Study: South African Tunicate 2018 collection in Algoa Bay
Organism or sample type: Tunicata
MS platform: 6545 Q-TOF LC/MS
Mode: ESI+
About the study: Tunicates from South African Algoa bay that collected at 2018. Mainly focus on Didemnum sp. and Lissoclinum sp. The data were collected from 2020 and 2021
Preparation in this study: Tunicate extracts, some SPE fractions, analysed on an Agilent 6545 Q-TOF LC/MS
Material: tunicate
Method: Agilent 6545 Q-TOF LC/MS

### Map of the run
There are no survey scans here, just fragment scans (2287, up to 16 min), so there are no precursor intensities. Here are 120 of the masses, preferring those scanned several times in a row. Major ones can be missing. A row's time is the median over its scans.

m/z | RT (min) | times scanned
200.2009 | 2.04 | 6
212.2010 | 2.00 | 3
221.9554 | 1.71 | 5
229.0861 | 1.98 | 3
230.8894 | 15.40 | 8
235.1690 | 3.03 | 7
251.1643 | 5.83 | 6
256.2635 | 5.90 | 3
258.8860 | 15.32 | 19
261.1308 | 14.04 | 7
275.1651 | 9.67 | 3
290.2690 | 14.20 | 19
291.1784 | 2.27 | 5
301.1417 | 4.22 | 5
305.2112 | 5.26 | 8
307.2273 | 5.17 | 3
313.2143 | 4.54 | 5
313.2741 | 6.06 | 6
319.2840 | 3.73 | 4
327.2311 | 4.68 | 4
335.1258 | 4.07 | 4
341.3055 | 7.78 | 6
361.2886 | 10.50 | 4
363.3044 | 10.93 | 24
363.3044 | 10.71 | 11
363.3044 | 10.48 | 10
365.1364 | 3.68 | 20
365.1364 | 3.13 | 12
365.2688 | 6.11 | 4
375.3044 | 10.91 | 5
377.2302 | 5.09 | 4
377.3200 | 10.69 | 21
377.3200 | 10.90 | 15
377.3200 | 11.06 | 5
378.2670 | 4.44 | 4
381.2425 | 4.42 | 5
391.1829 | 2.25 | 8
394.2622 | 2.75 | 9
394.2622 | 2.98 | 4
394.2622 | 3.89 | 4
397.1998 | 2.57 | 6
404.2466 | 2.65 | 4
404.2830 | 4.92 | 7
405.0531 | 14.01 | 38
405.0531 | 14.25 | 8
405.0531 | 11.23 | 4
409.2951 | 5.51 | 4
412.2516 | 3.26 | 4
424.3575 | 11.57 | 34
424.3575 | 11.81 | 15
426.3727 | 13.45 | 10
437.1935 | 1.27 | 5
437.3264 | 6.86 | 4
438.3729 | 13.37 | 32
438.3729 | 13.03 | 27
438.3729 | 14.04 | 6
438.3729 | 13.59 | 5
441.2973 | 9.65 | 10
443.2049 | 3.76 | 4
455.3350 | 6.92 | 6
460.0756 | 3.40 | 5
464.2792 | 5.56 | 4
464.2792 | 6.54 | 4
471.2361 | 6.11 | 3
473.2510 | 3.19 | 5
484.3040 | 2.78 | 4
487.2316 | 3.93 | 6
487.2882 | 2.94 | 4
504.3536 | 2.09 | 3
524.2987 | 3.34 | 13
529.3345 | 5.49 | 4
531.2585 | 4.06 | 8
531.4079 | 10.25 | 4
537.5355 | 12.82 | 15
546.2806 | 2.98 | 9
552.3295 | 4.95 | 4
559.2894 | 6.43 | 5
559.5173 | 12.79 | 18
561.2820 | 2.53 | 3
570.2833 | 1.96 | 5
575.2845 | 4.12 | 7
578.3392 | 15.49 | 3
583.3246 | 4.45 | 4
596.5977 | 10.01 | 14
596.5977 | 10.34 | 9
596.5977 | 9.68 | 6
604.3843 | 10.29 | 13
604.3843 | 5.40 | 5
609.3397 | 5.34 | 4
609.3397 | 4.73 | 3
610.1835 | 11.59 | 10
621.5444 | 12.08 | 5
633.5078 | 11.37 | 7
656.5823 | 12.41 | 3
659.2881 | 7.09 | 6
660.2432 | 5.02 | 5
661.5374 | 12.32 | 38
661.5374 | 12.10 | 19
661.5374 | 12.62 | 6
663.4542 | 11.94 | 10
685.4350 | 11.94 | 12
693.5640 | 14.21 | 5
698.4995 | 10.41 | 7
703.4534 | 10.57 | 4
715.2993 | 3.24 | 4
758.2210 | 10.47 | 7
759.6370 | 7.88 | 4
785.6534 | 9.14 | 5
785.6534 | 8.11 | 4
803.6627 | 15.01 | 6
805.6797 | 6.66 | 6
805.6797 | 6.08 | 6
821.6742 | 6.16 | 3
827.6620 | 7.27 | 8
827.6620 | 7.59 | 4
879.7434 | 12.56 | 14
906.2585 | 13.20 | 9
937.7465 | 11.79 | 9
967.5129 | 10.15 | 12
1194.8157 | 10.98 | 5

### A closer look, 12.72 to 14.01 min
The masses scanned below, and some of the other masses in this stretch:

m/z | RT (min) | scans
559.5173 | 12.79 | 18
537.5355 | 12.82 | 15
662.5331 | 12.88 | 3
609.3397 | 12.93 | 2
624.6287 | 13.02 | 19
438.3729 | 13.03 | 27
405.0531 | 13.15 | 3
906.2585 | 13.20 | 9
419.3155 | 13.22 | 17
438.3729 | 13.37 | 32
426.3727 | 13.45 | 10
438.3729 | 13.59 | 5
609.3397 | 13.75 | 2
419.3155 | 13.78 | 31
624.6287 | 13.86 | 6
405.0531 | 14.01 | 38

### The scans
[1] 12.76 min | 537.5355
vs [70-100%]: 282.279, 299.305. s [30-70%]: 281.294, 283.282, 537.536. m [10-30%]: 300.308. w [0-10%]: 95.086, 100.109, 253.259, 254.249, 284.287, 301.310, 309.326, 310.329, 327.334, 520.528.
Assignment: [M+H]+ of C34H68N2O2; a weak lead is N-[2-(hexadecanoylamino)ethyl]hexadecanamide, CCCCCCCCCCCCCCCC(=O)NCCNC(=O)CCCCCCCCCCCCCCC or something close to it. Class: Fatty Acyls.
Peak formulas, by exact mass: 254.249: C16H32NO+ | 281.294: C18H37N2+ | 282.279: C18H36NO+ | 299.305: C18H39N2O+ | 309.326: C20H41N2+ | 537.536: C34H69N2O2+ precursor

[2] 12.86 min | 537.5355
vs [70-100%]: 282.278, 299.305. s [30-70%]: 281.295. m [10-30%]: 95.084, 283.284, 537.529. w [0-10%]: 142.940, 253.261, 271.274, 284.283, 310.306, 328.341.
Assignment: [M+H]+ of C34H68N2O2; a weak lead is N-[2-(hexadecanoylamino)ethyl]hexadecanamide, CCCCCCCCCCCCCCCC(=O)NCCNC(=O)CCCCCCCCCCCCCCC or something close to it. Class: Fatty Acyls.
Peak formulas, by exact mass: 281.295: C18H37N2+ | 282.278: C18H36NO+ | 299.305: C18H39N2O+

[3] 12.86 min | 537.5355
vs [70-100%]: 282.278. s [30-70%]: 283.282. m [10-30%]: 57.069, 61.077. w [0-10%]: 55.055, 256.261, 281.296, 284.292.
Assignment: Tentative composition C34H69N2O2+. Class: Fatty Acyls. This scan alone may not settle the call.
Peak formulas, by exact mass: 55.055: C4H7+ | 281.296: C18H37N2+ | 282.278: C18H36NO+

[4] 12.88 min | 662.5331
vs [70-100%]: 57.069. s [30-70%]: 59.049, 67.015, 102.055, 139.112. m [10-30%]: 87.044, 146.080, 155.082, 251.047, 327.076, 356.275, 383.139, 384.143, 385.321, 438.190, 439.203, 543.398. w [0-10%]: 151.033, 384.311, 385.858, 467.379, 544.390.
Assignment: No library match. No confident formula. Low-mass fragments fit 102.055 C4H8NO2+, 87.044 C4H7O2+, 59.049 C3H7O+, 57.069 C4H9+.

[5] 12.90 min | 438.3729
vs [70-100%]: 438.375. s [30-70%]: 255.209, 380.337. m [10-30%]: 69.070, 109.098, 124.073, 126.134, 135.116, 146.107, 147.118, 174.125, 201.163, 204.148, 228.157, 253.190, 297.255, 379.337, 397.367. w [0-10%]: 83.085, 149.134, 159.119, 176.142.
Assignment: Tentative composition C30H48NO+. This scan alone may not settle the call.

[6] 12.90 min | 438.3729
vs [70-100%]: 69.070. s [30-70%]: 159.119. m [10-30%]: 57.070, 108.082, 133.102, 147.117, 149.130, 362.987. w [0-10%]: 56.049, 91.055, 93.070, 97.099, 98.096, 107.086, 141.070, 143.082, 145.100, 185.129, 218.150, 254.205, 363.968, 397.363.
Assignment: Tentative composition C30H48NO+. This scan alone may not settle the call.
Peak formulas, by exact mass: 56.049: C3H6N+ | 57.070: C4H9+ | 69.070: C5H9+ | 91.055: C7H7+ | 93.070: C7H9+ | 98.096: C6H12N+ | 107.086: C8H11+ | 141.070: C11H9+ | 147.117: C11H15+

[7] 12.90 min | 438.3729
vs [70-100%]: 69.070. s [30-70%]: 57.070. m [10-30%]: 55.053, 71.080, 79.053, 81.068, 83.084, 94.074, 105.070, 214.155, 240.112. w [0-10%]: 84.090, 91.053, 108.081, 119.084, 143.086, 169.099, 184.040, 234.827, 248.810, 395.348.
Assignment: Tentative composition C30H48NO+. This scan alone may not settle the call.
Peak formulas, by exact mass: 57.070: C4H9+ | 69.070: C5H9+ | 105.070: C8H9+ | 108.081: C7H10N+ | 143.086: C11H11+

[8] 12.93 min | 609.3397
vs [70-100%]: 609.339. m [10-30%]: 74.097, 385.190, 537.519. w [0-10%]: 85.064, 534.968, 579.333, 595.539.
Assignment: Tentative composition C34H50NaO8+. This scan alone may not settle the call.

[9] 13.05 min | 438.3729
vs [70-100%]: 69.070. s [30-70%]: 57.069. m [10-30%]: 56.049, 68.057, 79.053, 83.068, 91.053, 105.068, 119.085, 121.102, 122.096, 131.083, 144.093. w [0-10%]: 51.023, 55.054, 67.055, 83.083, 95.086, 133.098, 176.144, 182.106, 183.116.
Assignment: Tentative composition C30H48NO+. This scan alone may not settle the call.
Peak formulas, by exact mass: 51.023: C4H3+ | 56.049: C3H6N+ | 57.069: C4H9+ | 67.055: C5H7+ | 69.070: C5H9+ | 79.053: C6H7+ | 119.085: C9H11+ | 122.096: C8H12N+ | 144.093: C11H12+• | 183.116: C14H15+

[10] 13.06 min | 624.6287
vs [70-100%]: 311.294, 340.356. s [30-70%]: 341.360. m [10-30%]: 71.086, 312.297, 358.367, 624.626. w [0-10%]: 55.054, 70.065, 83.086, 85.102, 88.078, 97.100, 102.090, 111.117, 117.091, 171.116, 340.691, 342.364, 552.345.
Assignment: [M+H]+ of C40H81NO3; a weak lead is 2-[2-hydroxyethyl(octadecyl)amino]ethyl octadecanoate, CCCCCCCCCCCCCCCCCCN(CCO)CCOC(=O)CCCCCCCCCCCCCCCCC or something close to it. Class: Fatty Acyls.
Peak formulas, by exact mass: 70.065: C4H8N+ | 71.086: C5H11+ | 85.102: C6H13+ | 97.100: C7H13+ | 117.091: C6H13O2+ | 311.294: C20H39O2+ | 340.356: C22H46NO+ | 358.367: C22H48NO2+ | 624.626: C40H82NO3+ precursor

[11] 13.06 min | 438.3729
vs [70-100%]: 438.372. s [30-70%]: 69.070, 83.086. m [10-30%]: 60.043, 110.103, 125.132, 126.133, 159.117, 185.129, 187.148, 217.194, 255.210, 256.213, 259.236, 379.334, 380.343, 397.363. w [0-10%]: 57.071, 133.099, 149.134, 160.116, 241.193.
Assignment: Tentative composition C30H48NO+.
Peak formulas, by exact mass: 69.070: C5H9+ | 83.086: C6H11+ | 125.132: C9H17+ | 159.117: C12H15+ | 187.148: C14H19+ | 217.194: C16H25+ | 255.210: C19H27+ | 379.334: C28H43+ (loss of C2H5NO) | 380.343: C28H44+• | 438.372: C30H48NO+ precursor

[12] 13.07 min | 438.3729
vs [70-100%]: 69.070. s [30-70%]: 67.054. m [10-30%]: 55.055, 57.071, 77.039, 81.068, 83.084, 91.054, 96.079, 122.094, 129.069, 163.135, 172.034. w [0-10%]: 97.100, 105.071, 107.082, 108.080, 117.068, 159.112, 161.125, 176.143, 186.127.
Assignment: Tentative composition C30H48NO+.
Peak formulas, by exact mass: 55.055: C4H7+ | 57.071: C4H9+ | 67.054: C5H7+ | 69.070: C5H9+ | 77.039: C6H5+ | 91.054: C7H7+ | 108.080: C7H10N+ | 129.069: C10H9+ | 163.135: C11H17N+• | 176.143: C12H18N+ | 186.127: C13H16N+
Ranked candidates for C30H49NO2 [M+H-H2O]+: CC(C)C(C)C1(C)CC1C(C)C1CCC2C3CC(=NO)C4=CC(O)CCC4(C)C3CCC12C (11%) | something else (89%)

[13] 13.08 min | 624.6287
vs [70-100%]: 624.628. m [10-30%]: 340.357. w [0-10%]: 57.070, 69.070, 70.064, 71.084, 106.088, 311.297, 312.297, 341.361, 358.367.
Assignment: [M+H]+ of C40H81NO3; a weak lead is 2-[2-hydroxyethyl(octadecyl)amino]ethyl octadecanoate, CCCCCCCCCCCCCCCCCCN(CCO)CCOC(=O)CCCCCCCCCCCCCCCCC or something close to it. Class: Fatty Acyls.
Peak formulas, by exact mass: 57.070: C4H9+ | 69.070: C5H9+ | 70.064: C4H8N+ | 340.357: C22H46NO+ | 358.367: C22H48NO2+ | 624.628: C40H82NO3+ precursor

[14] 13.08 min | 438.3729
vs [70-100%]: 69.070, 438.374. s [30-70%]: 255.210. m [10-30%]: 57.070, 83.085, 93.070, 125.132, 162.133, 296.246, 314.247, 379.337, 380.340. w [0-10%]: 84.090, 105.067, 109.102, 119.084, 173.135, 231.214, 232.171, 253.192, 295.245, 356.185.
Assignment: Tentative composition C30H48NO+.
Peak formulas, by exact mass: 57.070: C4H9+ | 69.070: C5H9+ | 83.085: C6H11+ | 93.070: C7H9+ | 109.102: C8H13+ | 125.132: C9H17+ | 255.210: C19H27+ | 314.247: C21H32NO+ | 379.337: C28H43+ (loss of C2H5NO) | 438.374: C30H48NO+ precursor

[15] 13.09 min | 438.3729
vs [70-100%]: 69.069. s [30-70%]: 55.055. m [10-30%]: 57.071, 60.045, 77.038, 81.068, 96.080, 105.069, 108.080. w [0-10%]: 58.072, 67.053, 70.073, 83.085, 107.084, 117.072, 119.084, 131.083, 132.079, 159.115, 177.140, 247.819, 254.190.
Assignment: Tentative composition C30H48NO+.
Peak formulas, by exact mass: 55.055: C4H7+ | 57.071: C4H9+ | 60.045: C2H6NO+ | 69.069: C5H9+ | 77.038: C6H5+ | 83.085: C6H11+ | 96.080: C6H10N+ | 108.080: C7H10N+ | 254.190: C18H24N+

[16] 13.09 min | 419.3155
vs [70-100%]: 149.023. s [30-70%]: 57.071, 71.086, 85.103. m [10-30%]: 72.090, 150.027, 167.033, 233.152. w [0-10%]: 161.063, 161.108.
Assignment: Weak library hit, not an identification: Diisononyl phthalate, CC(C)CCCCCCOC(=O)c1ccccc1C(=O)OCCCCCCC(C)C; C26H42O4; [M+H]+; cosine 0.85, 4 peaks. Formula candidates: C26H43O4+ 0.68. Top candidate: [M+H]+ of C26H42O4. Assuming C26H43O4+: assigned product ions: 233.152 C15H21O2+, 149.023 C8H5O3+, 71.086 C5H11+, 57.071 C4H9+.

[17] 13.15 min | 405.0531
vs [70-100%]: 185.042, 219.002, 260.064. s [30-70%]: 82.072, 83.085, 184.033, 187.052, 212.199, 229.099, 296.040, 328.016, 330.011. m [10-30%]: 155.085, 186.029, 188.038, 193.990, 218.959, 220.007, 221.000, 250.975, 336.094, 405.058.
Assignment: Tentative composition C24H18ClS2+. This scan alone may not settle the call.
Peak formulas, by exact mass: 155.085: C12H11+ | 184.033: C12H8S+• | 185.042: C12H9S+ | 188.038: C12H9Cl+• | 219.002: C12H8ClS+ | 250.975: C12H8ClS2+ | 260.064: C18H12S+• | 328.016: C18H13ClS2+• | 405.058: C24H18ClS2+ precursor

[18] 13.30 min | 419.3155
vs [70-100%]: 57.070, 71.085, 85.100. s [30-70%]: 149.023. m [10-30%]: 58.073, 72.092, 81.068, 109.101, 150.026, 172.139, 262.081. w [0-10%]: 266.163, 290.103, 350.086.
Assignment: [M+H]+ of C26H42O4; a weak lead is Diisononyl phthalate, CC(C)CCCCCCOC(=O)c1ccccc1C(=O)OCCCCCCC(C)C or something close to it. Class: Benzene and substituted derivatives.
Peak formulas, by exact mass: 57.070: C4H9+ | 71.085: C5H11+ | 85.100: C6H13+ | 109.101: C8H13+ | 149.023: C8H5O3+
Ranked candidates for C26H42O4 [M+H]+: Diisononyl phthalate, CC(C)CCCCCCOC(=O)c1ccccc1C(=O)OCCCCCCC(C)C (30%) | Bis(3,5,5-trimethylhexyl) phthalate, CC(CCOC(=O)c1ccccc1C(=O)OCCC(C)CC(C)(C)C)CC(C)(C)C (9%) | CC(C)CCCCCCCOC(=O)c1ccccc1C(=O)OCCCCCC(C)C (6%) | Dinonyl phthalate, CCCCCCCCCOC(=O)c1ccccc1C(=O)OCCCCCCCCC (3%) | bis(2,6-dimethylheptyl) benzene-1,2-dicarboxylate, CC(C)CCCC(C)COC(=O)c1ccccc1C(=O)OCC(C)CCCC(C)C (3%) | something else (49%)

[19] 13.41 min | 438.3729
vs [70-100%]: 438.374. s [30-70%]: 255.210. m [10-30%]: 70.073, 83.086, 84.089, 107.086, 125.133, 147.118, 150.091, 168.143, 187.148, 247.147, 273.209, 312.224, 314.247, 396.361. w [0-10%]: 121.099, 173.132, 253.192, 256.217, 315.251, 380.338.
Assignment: Tentative composition C30H48NO+.
Peak formulas, by exact mass: 83.086: C6H11+ | 107.086: C8H11+ | 125.133: C9H17+ | 150.091: C9H12NO+ | 173.132: C13H17+ | 187.148: C14H19+ | 255.210: C19H27+ | 273.209: C18H27NO+• | 314.247: C21H32NO+ | 396.361: C28H46N+ (loss of C2H2O) | 438.374: C30H48NO+ precursor

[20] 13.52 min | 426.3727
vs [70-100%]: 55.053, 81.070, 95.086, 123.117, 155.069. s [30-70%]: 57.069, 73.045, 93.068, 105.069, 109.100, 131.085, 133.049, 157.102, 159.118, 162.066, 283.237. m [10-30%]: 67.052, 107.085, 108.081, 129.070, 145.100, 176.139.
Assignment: Tentative composition C29H48NO+. This scan alone may not settle the call.
Peak formulas, by exact mass: 55.053: C4H7+ | 57.069: C4H9+ | 81.070: C6H9+ | 95.086: C7H11+ | 105.069: C8H9+ | 107.085: C8H11+ | 108.081: C7H10N+ | 109.100: C8H13+ | 123.117: C9H15+ | 129.070: C10H9+ | 131.085: C10H11+ | 145.100: C11H13+ | 157.102: C12H13+
Ranked candidates for C29H47NO [M+H]+: COC1=C(C#N)CC2(C)C(CCC3C2CCC2(C)C(C(C)CCCC(C)C)CCC32)C1 (15%) | CCC(C=CC(C)C1CCC2C3CCC4=CC(N=O)CCC4(C)C3CCC12C)C(C)C (3%) | something else (82%)

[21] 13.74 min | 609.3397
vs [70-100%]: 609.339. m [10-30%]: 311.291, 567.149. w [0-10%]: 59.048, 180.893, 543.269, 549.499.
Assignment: Tentative composition C34H50NaO8+. This scan alone may not settle the call.

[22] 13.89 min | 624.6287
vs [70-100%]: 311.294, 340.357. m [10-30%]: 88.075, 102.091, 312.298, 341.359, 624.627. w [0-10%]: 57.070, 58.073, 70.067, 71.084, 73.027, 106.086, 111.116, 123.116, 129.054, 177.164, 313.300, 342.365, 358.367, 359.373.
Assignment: [M+H]+ of C40H81NO3; probably 2-[2-hydroxyethyl(octadecyl)amino]ethyl octadecanoate, CCCCCCCCCCCCCCCCCCN(CCO)CCOC(=O)CCCCCCCCCCCCCCCCC or a near isomer. Class: Fatty Acyls.
Peak formulas, by exact mass: 57.070: C4H9+ | 88.075: C4H10NO+ | 102.091: C5H12NO+ | 106.086: C4H12NO2+ | 129.054: C6H9O3+ | 311.294: C20H39O2+ | 340.357: C22H46NO+ | 624.627: C40H82NO3+ precursor

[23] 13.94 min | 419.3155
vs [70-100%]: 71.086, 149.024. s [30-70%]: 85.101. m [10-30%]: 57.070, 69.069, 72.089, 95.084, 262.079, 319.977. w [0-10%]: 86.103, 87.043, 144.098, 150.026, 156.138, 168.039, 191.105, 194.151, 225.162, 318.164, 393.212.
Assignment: Ion C26H43O4+, likely [M+H]+ of C26H42O4; structure open. Class: Benzene and substituted derivatives. This scan alone may not settle the call.
Peak formulas, by exact mass: 57.070: C4H9+ | 69.069: C5H9+ | 71.086: C5H11+ | 85.101: C6H13+ | 87.043: C4H7O2+ | 149.024: C8H5O3+ | 191.105: C12H15O2+
Ranked candidates for C26H42O4 [M+H]+: Diisononyl phthalate, CC(C)CCCCCCOC(=O)c1ccccc1C(=O)OCCCCCCC(C)C (27%) | Octyl decyl phthalate, CCCCCCCCCCOC(=O)c1ccccc1C(=O)OCCCCCCCC (7%) | Bis(3,5,5-trimethylhexyl) phthalate, CC(CCOC(=O)c1ccccc1C(=O)OCCC(C)CC(C)(C)C)CC(C)(C)C (5%) | Dinonyl phthalate, CCCCCCCCCOC(=O)c1ccccc1C(=O)OCCCCCCCCC (5%) | bis(2-propylhexyl) benzene-1,2-dicarboxylate, CCCCC(CCC)COC(=O)c1ccccc1C(=O)OCC(CCC)CCCC (4%) | something else (52%)

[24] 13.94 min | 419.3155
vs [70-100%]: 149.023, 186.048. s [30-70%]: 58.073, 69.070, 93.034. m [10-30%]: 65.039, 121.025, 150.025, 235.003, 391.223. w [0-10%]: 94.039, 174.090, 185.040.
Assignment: Ion C26H43O4+, likely [M+H]+ of C26H42O4; structure open. Class: Benzene and substituted derivatives. This scan alone may not settle the call.
Peak formulas, by exact mass: 65.039: C5H5+ | 69.070: C5H9+ | 93.034: C6H5O+ | 149.023: C8H5O3+
Ranked candidates for C26H42O4 [M+H]+: Maxacalcitol, C=C1C(=CC=C2CCCC3(C)C2CCC3C(C)OCCC(C)(C)O)CC(O)CC1O (13%) | Bis(3,5,5-trimethylhexyl) phthalate, CC(CCOC(=O)c1ccccc1C(=O)OCCC(C)CC(C)(C)C)CC(C)(C)C (4%) | Diisononyl phthalate, CC(C)CCCCCCOC(=O)c1ccccc1C(=O)OCCCCCCC(C)C (4%) | Octyl decyl phthalate, CCCCCCCCCCOC(=O)c1ccccc1C(=O)OCCCCCCCC (4%) | bis(2-ethylheptyl) benzene-1,2-dicarboxylate, CCCCCC(CC)COC(=O)c1ccccc1C(=O)OCC(CC)CCCCC (3%) | something else (72%)

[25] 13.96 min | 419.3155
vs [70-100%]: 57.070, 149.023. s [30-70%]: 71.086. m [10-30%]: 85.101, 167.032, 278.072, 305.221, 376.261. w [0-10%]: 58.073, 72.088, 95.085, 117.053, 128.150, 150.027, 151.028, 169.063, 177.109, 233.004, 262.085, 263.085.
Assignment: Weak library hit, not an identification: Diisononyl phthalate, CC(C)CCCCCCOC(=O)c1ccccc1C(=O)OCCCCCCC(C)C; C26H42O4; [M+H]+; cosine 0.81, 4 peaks. Formula candidates: C26H43O4+ 0.77. Top candidate: [M+H]+ of C26H42O4. Assuming C26H43O4+: assigned product ions: 149.023 C8H5O3+, 95.085 C7H11+, 85.101 C6H13+, 71.086 C5H11+, 57.070 C4H9+.

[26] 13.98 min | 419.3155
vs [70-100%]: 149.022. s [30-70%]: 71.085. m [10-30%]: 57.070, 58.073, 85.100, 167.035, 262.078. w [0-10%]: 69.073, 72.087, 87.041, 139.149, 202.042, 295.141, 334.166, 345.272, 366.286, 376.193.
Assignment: Ion C26H43O4+, likely [M+H]+ of C26H42O4; structure open. This scan alone may not settle the call.
Peak formulas, by exact mass: 57.070: C4H9+ | 71.085: C5H11+ | 85.100: C6H13+ | 149.022: C8H5O3+

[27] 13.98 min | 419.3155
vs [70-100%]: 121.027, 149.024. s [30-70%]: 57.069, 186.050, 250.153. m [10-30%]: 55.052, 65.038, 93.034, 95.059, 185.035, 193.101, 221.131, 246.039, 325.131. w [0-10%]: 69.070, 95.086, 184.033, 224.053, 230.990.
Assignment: Ion C26H43O4+, likely [M+H]+ of C26H42O4; structure open. Class: Benzene and substituted derivatives.
Peak formulas, by exact mass: 57.069: C4H9+ | 65.038: C5H5+ | 69.070: C5H9+ | 93.034: C6H5O+ | 149.024: C8H5O3+ | 193.101: C15H13+ | 221.131: C17H17+
Ranked candidates for C26H42O4 [M+H]+: Diisononyl phthalate, CC(C)CCCCCCOC(=O)c1ccccc1C(=O)OCCCCCCC(C)C (11%) | Octyl decyl phthalate, CCCCCCCCCCOC(=O)c1ccccc1C(=O)OCCCCCCCC (6%) | Dinonyl phthalate, CCCCCCCCCOC(=O)c1ccccc1C(=O)OCCCCCCCCC (4%) | Bis(3,5,5-trimethylhexyl) phthalate, CC(CCOC(=O)c1ccccc1C(=O)OCCC(C)CC(C)(C)C)CC(C)(C)C (3%) | something else (76%)

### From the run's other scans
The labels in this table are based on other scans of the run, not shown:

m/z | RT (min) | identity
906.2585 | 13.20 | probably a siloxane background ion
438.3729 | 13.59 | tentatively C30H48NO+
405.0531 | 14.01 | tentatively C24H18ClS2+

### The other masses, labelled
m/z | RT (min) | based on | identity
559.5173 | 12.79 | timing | probably [M+Na]+ of the molecule that gives 537.5355 (tentatively N-[2-(hexadecanoylamino)ethyl]hexadecanamide or an isomer), usually a lab contaminant
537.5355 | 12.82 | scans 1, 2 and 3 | tentatively N-[2-(hexadecanoylamino)ethyl]hexadecanamide or an isomer, C34H68N2O2 [M+H]+, usually a lab contaminant
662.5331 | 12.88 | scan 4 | not assigned
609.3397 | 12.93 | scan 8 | tentatively C34H50NaO8+
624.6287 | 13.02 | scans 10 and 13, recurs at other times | tentatively 2-[2-hydroxyethyl(octadecyl)amino]ethyl octadecanoate or an isomer, C40H81NO3 [M+H]+, usually a lab contaminant (perhaps background, or a peak's tail)
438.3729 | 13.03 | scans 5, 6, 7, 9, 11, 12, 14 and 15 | tentatively C30H48NO+
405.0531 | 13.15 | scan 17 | tentatively C24H18ClS2+
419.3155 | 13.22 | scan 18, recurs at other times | tentatively Diisononyl phthalate or an isomer, C26H42O4 [M+H]+, usually a lab contaminant (perhaps background, or a peak's tail)
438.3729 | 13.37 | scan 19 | tentatively C30H48NO+
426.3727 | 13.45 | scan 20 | tentatively C29H48NO+
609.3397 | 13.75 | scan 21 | tentatively C34H50NaO8+
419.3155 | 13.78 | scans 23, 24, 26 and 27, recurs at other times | probably C26H42O4 [M+H]+ (perhaps background, or a peak's tail)
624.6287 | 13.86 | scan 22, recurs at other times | likely 2-[2-hydroxyethyl(octadecyl)amino]ethyl octadecanoate or an isomer, C40H81NO3 [M+H]+, usually a lab contaminant (perhaps background, or a peak's tail)

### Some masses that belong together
- At 12.82 min, 2 masses probably come from one molecule, tentatively N-[2-(hexadecanoylamino)ethyl]hexadecanamide or an isomer (C34H68N2O2), usually a lab contaminant: 537.5355 [M+H]+ and 559.5173 [M+Na]+.